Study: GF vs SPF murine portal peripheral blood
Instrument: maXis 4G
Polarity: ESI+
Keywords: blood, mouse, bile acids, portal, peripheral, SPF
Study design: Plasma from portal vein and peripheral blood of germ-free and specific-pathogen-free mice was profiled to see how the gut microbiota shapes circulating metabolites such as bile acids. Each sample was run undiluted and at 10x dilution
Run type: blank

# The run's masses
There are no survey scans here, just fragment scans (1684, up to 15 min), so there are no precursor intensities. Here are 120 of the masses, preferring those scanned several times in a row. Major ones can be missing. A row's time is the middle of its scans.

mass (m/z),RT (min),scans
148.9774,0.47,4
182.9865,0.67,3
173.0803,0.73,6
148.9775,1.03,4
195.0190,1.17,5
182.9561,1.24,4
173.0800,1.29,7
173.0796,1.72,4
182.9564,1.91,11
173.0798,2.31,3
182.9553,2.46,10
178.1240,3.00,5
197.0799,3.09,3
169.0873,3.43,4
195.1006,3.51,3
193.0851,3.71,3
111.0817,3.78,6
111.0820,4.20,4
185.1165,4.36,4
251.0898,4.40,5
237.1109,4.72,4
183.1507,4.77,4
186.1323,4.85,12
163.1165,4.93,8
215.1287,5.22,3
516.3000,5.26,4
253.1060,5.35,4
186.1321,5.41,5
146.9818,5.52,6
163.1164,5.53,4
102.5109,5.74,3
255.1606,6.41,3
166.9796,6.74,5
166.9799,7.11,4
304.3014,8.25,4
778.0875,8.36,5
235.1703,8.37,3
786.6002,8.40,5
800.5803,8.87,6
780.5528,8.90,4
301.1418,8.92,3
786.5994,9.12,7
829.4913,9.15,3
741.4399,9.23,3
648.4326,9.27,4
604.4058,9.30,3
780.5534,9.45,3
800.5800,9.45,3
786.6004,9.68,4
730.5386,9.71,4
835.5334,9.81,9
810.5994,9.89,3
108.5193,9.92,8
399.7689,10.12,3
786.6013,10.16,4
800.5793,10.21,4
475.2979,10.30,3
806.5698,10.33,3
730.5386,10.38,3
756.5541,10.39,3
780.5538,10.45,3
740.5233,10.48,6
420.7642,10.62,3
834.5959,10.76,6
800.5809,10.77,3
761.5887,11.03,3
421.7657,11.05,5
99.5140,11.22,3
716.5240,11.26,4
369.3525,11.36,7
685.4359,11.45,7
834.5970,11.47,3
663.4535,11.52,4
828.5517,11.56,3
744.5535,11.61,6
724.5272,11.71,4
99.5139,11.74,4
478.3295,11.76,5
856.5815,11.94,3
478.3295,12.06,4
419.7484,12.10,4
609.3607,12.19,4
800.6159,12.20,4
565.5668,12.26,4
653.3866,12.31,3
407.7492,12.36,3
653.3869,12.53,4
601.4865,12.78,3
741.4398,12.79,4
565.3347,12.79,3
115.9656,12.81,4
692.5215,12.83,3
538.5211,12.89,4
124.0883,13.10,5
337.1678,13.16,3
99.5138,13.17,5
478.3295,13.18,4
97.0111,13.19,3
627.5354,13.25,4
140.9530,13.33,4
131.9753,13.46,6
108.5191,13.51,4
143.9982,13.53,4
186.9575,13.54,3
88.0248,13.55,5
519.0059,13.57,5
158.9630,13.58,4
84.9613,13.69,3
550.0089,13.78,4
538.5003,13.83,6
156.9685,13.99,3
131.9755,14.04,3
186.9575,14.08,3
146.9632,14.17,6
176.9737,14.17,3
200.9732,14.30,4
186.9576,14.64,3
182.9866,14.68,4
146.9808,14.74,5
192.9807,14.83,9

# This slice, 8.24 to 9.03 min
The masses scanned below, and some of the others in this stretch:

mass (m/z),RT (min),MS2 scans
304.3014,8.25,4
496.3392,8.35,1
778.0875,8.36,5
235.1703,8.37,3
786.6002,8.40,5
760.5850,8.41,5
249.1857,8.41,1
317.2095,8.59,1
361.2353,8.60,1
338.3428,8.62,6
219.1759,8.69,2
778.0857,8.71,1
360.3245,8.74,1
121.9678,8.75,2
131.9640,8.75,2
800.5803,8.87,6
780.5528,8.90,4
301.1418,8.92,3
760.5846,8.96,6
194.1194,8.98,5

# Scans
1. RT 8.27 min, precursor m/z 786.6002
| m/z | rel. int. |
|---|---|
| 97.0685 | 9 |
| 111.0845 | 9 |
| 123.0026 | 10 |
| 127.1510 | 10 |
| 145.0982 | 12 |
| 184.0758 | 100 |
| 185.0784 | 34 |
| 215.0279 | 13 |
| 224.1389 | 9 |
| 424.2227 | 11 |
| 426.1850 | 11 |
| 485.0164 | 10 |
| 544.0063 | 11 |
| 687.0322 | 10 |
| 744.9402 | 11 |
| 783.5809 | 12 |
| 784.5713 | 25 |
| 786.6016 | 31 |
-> Lipid: PC 36:2 (C44H84NO8P, [M+H]+).
Annotated peaks: 184.0758 C5H15NO4P+ | 786.6016 C44H85NO8P+ precursor

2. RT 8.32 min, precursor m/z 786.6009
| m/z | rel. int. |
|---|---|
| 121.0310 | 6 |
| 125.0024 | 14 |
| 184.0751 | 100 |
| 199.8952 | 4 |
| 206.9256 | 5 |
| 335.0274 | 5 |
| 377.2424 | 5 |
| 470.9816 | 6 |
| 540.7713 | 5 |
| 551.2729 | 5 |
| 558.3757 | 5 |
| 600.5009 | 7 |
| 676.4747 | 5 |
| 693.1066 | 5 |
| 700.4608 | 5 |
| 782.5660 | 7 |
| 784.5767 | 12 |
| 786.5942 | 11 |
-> Fragments are those of a phosphatidylcholine. Mass fits PC 36:2, C44H84NO8P, as [M+H]+. Only the total of carbons and double bonds is known.
Annotated peaks: 184.0751 C5H15NO4P+

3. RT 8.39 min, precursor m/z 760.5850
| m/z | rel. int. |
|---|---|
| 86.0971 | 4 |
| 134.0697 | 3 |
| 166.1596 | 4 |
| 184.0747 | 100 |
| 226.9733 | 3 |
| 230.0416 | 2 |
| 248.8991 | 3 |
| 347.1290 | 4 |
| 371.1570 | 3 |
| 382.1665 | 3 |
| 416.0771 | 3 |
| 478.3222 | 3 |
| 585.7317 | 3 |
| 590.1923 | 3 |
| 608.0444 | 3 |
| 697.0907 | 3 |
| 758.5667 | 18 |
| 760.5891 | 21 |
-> Lipid: PC 34:1 (C42H82NO8P, [M+H]+).
Annotated peaks: 86.0971 C5H12N+ | 166.1596 C11H20N+ | 184.0747 C5H15NO4P+ | 760.5891 C42H83NO8P+ precursor

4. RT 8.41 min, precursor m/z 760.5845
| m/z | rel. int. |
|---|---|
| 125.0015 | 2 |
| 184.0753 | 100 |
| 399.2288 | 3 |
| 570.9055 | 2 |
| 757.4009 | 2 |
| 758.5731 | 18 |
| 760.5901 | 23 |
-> PC 34:1, C42H82NO8P, [M+H]+; phosphatidylcholine by its class-specific fragments.
Annotated peaks: 184.0753 C5H15NO4P+ | 760.5901 C42H83NO8P+ precursor

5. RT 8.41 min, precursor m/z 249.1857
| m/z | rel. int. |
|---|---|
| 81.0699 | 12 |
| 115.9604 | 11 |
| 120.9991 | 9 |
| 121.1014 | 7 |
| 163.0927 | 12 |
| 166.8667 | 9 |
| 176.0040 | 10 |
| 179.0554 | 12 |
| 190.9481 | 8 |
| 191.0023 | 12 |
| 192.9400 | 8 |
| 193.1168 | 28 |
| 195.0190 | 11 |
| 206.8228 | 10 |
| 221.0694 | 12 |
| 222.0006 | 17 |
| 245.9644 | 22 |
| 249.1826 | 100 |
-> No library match. Formula: undetermined.

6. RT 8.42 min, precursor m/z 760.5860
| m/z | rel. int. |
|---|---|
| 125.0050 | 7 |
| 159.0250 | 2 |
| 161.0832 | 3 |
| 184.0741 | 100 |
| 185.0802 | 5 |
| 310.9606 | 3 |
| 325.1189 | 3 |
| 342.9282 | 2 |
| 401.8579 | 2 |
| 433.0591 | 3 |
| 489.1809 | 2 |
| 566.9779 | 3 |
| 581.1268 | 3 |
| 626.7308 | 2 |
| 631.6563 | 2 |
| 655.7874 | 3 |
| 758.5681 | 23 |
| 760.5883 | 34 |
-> PC 34:1, C42H82NO8P, [M+H]+; phosphatidylcholine by its class-specific fragments.
Annotated peaks: 184.0741 C5H15NO4P+ | 760.5883 C42H83NO8P+ precursor

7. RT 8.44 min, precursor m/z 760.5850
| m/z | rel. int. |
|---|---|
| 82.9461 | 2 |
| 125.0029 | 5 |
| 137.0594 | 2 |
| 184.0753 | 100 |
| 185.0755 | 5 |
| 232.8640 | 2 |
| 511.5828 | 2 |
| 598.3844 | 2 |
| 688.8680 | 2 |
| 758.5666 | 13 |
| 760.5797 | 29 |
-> phosphatidylcholine; PC 34:1; C42H82NO8P; [M+H]+. Only the total of carbons and double bonds is known.
Annotated peaks: 184.0753 C5H15NO4P+

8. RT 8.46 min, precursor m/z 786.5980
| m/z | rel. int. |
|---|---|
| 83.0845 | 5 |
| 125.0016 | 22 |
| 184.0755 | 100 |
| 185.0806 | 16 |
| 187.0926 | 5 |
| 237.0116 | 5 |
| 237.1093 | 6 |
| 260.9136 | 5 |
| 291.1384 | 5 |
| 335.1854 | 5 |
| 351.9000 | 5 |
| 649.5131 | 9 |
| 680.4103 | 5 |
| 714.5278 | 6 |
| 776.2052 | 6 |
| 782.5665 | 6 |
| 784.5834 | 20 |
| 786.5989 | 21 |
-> phosphatidylcholine; PC 36:2; C44H84NO8P; [M+H]+. Only the total of carbons and double bonds is known.
Annotated peaks: 125.0016 C2H6O4P+ | 184.0755 C5H15NO4P+ | 291.1384 C13H24O5P+ | 786.5989 C44H85NO8P+ precursor

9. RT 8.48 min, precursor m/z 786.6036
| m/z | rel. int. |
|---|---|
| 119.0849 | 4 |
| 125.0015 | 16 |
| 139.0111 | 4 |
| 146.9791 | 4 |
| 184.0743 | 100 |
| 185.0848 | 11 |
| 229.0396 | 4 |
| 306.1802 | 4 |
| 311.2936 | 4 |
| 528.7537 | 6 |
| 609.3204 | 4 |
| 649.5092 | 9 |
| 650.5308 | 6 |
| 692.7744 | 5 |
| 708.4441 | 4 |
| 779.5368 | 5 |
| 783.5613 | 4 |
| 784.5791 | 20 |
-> Composition C44H85NO8P+; not identified further. Estimated probability 0.97.
Annotated peaks: 125.0015 C2H6O4P+ | 184.0743 C5H15NO4P+ | 185.0848 C12H11NO+• | 650.5308 C39H73NO4P+

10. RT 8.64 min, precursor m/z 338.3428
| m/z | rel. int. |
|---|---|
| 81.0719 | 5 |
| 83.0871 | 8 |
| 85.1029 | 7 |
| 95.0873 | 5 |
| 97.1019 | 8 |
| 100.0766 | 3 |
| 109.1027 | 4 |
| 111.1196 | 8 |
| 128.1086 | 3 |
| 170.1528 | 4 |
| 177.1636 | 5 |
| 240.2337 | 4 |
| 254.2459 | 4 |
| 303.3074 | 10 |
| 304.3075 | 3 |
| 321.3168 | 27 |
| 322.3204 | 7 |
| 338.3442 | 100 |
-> C22H44NO+; most likely C22H43NO as [M+H]+. No structure assigned. Estimated probability 0.95. Class: Fatty Acyls.
Annotated peaks: 83.0871 C6H11+ | 95.0873 C7H11+ | 97.1019 C7H13+ | 100.0766 C5H10NO+ | 109.1027 C8H13+ | 128.1086 C7H14NO+ | 240.2337 C15H30NO+ loss of C7H14 | 303.3074 C22H39+ loss of H2O + NH3 | 321.3168 C22H41O+ loss of NH3 | 338.3442 C22H44NO+ precursor

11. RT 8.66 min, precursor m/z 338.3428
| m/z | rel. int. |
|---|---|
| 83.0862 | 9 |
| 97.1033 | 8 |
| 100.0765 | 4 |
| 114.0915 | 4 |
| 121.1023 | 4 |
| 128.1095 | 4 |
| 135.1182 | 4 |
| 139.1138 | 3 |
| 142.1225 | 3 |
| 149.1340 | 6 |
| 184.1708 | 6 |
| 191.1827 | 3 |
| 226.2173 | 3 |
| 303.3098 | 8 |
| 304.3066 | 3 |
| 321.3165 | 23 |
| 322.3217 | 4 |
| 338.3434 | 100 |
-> C22H44NO+; most likely C22H43NO as [M+H]+. No structure assigned. Estimated probability 0.97. Class: Fatty Acyls.
Annotated peaks: 83.0862 C6H11+ | 100.0765 C5H10NO+ | 114.0915 C6H12NO+ | 121.1023 C9H13+ | 135.1182 C10H15+ | 139.1138 C9H15O+ | 149.1340 C11H17+ | 184.1708 C11H22NO+ | 226.2173 C14H28NO+ | 321.3165 C22H41O+ loss of NH3 | 338.3434 C22H44NO+ precursor

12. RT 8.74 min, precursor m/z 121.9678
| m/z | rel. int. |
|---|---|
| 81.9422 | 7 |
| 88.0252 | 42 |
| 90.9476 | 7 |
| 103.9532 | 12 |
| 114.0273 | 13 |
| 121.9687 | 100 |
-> Reads as inorganic or metal-containing ion. This scan alone may not settle the call. Estimated probability 0.71.

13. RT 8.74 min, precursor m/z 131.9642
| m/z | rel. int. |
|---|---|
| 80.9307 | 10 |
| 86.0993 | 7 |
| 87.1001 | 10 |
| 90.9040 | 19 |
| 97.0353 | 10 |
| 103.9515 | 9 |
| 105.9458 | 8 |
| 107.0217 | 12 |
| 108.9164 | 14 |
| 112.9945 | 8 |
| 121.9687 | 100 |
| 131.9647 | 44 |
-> Reads as inorganic or metal-containing ion. Estimated probability 0.65.

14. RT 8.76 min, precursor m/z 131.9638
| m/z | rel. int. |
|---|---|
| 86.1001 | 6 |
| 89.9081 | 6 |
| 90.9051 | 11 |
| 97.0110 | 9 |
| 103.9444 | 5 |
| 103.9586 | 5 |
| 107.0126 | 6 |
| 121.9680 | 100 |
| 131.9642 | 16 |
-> Reads as inorganic or metal-containing ion. Estimated probability 0.80.

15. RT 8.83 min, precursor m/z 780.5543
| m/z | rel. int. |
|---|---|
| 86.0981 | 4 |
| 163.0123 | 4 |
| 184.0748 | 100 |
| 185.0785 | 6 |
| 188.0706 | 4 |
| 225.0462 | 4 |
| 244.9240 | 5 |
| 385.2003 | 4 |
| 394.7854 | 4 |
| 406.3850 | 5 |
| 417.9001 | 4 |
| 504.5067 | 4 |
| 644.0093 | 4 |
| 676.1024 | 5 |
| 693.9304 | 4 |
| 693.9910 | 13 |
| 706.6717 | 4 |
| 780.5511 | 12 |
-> Fragments are those of a phosphatidylcholine. Mass fits PC 36:5, C44H78NO8P, as [M+H]+.
Annotated peaks: 184.0748 C5H15NO4P+ | 188.0706 C4H15NO5P+ | 780.5511 C44H79NO8P+ precursor

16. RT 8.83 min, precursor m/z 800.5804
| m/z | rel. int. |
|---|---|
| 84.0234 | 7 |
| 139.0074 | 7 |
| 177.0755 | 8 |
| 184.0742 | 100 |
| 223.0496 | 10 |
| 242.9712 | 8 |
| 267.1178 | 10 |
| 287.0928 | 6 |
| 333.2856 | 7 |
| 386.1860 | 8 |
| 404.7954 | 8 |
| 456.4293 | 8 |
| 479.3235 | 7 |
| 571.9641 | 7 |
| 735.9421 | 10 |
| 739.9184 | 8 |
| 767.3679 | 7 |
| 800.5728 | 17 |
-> Probably PC 36:3;O, C44H82NO9P, as [M+H]+. Estimated probability 0.75.
Annotated peaks: 184.0742 C5H15NO4P+ | 223.0496 C10H9NO5+•

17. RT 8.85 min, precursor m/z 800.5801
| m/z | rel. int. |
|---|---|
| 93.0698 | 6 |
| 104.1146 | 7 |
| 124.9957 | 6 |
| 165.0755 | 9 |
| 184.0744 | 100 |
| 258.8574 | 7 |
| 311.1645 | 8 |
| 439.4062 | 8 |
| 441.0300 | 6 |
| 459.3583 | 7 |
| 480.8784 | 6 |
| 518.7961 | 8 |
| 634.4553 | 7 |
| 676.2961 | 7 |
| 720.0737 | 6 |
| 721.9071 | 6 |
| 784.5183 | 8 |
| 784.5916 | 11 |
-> Probably PC 36:3;O, C44H82NO9P, as [M+H]+. Estimated probability 0.75.
Annotated peaks: 93.0698 C7H9+ | 184.0744 C5H15NO4P+ | 311.1645 C13H28O6P+

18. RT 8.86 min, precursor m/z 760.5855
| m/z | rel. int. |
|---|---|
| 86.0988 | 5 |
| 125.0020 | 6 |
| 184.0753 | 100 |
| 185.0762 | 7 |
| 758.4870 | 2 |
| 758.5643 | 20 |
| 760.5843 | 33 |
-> Lipid: PC 34:1 (C42H82NO8P, [M+H]+).
Annotated peaks: 184.0753 C5H15NO4P+ | 760.5843 C42H83NO8P+ precursor

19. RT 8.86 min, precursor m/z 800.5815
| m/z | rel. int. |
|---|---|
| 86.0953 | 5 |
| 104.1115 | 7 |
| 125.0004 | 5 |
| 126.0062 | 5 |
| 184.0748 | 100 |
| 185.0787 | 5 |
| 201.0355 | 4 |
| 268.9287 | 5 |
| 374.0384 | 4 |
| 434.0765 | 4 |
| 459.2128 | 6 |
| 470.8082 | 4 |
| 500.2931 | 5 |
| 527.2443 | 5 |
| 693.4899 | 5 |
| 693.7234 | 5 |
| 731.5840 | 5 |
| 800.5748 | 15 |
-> Probably PC 36:3;O, C44H82NO9P, as [M+H]+. Estimated probability 0.78.
Annotated peaks: 125.0004 C2H6O4P+ | 184.0748 C5H15NO4P+

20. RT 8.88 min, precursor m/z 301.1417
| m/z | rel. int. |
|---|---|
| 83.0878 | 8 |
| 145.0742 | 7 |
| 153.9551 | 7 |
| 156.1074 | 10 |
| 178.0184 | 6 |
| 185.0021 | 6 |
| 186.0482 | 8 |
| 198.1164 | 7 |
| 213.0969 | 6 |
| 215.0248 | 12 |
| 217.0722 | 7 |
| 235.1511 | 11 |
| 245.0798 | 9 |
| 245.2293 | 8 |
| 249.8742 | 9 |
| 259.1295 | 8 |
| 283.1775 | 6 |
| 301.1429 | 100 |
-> Tentative composition C16H22NaO4+. This scan alone may not settle the call.

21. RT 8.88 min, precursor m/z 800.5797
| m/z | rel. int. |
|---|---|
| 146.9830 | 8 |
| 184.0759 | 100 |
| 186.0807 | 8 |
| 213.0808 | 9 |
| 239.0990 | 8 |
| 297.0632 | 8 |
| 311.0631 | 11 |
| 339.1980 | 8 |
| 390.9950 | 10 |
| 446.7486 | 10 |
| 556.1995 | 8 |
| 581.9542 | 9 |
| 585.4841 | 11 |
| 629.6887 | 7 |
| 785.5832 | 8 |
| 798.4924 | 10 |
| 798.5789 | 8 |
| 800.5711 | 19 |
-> Probably PC 36:3;O, C44H82NO9P, as [M+H]+. Estimated probability 0.75.
Annotated peaks: 184.0759 C5H15NO4P+ | 339.1980 C22H27O3+

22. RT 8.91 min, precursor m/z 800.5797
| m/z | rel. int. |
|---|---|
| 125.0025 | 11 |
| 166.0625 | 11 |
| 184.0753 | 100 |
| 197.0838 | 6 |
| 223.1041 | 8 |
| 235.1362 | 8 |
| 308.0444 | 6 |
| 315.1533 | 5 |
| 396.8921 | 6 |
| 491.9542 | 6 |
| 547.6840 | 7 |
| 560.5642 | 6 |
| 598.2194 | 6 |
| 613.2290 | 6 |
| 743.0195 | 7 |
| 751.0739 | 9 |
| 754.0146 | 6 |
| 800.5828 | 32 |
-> Probably PC 36:3;O, C44H82NO9P, as [M+H]+. Estimated probability 0.75.
Annotated peaks: 184.0753 C5H15NO4P+ | 235.1362 C14H19O3+ | 800.5828 C44H83NO9P+ precursor

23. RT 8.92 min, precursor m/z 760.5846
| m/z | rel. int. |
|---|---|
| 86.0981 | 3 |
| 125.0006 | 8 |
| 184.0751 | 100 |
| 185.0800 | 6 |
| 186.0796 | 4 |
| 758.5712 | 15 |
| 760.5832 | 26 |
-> Level 3: PC 34:1 | C42H82NO8P | [M+H]+. Only the total of carbons and double bonds is known.
Annotated peaks: 125.0006 C2H6O4P+ | 184.0751 C5H15NO4P+ | 760.5832 C42H83NO8P+ precursor

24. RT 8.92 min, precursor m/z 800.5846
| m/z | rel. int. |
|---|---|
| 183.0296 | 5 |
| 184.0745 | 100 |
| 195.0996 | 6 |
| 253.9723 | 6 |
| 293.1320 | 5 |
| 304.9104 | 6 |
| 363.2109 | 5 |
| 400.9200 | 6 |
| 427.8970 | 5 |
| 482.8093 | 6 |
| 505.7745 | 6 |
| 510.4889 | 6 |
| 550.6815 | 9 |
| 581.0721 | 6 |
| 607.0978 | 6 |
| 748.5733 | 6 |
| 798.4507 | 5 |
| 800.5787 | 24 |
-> Tentatively the lipid PC 36:3;O (C44H82NO9P, [M+H]+). This scan alone may not settle the call. Estimated probability 0.69.
Annotated peaks: 183.0296 C8H7O5+ | 184.0745 C5H15NO4P+ | 253.9723 C5H5NO9P+ | 293.1320 C16H22O3P+ | 363.2109 C21H32O3P+ | 800.5787 C44H83NO9P+ precursor

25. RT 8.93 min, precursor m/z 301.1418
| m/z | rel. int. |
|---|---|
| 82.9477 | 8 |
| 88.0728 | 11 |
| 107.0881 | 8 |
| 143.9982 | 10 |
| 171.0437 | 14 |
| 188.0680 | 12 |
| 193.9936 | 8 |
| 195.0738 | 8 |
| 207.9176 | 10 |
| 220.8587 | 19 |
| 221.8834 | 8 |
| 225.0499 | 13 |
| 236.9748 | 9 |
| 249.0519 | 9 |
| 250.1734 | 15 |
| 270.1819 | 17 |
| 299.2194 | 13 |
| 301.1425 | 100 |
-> Tentative composition C16H22NaO4+. This scan alone may not settle the call.

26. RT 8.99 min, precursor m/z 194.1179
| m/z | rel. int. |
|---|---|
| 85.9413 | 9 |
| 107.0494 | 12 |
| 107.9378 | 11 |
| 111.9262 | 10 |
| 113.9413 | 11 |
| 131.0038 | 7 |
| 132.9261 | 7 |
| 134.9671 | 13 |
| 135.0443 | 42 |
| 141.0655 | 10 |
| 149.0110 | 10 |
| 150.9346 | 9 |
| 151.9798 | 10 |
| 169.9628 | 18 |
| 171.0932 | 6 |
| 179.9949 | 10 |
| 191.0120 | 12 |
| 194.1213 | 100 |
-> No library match. Formula: undetermined. Neutral losses: C3H9N to 135.0443.

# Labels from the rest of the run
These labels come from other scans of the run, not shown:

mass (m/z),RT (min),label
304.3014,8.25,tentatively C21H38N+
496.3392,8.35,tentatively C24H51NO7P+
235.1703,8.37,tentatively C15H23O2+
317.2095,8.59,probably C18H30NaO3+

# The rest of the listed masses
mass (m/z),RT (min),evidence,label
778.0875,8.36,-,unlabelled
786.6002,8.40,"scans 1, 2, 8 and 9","PC 36:2, C44H84NO8P [M+H]+"
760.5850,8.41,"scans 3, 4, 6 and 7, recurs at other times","PC 34:1, C42H82NO8P [M+H]+ (perhaps background, or a peak's tail)"
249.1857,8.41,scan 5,unlabelled
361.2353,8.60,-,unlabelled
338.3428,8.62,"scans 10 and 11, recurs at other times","probably C22H43NO [M+H]+ (perhaps background, or a peak's tail)"
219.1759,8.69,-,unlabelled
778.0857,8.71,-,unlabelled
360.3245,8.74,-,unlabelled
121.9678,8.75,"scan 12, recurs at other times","probably an inorganic or metal-containing ion (perhaps background, or a peak's tail)"
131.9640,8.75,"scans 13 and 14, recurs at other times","probably an inorganic or metal-containing ion (perhaps background, or a peak's tail)"
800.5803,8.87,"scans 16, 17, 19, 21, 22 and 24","likely PC 36:3;O, C44H82NO9P [M+H]+"
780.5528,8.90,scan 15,"PC 36:5, C44H78NO8P [M+H]+"
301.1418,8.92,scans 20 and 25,tentatively C16H22NaO4+
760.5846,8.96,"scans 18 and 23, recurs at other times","PC 34:1, C42H82NO8P [M+H]+ (perhaps background, or a peak's tail)"
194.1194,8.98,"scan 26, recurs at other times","unlabelled (perhaps background, or a peak's tail)"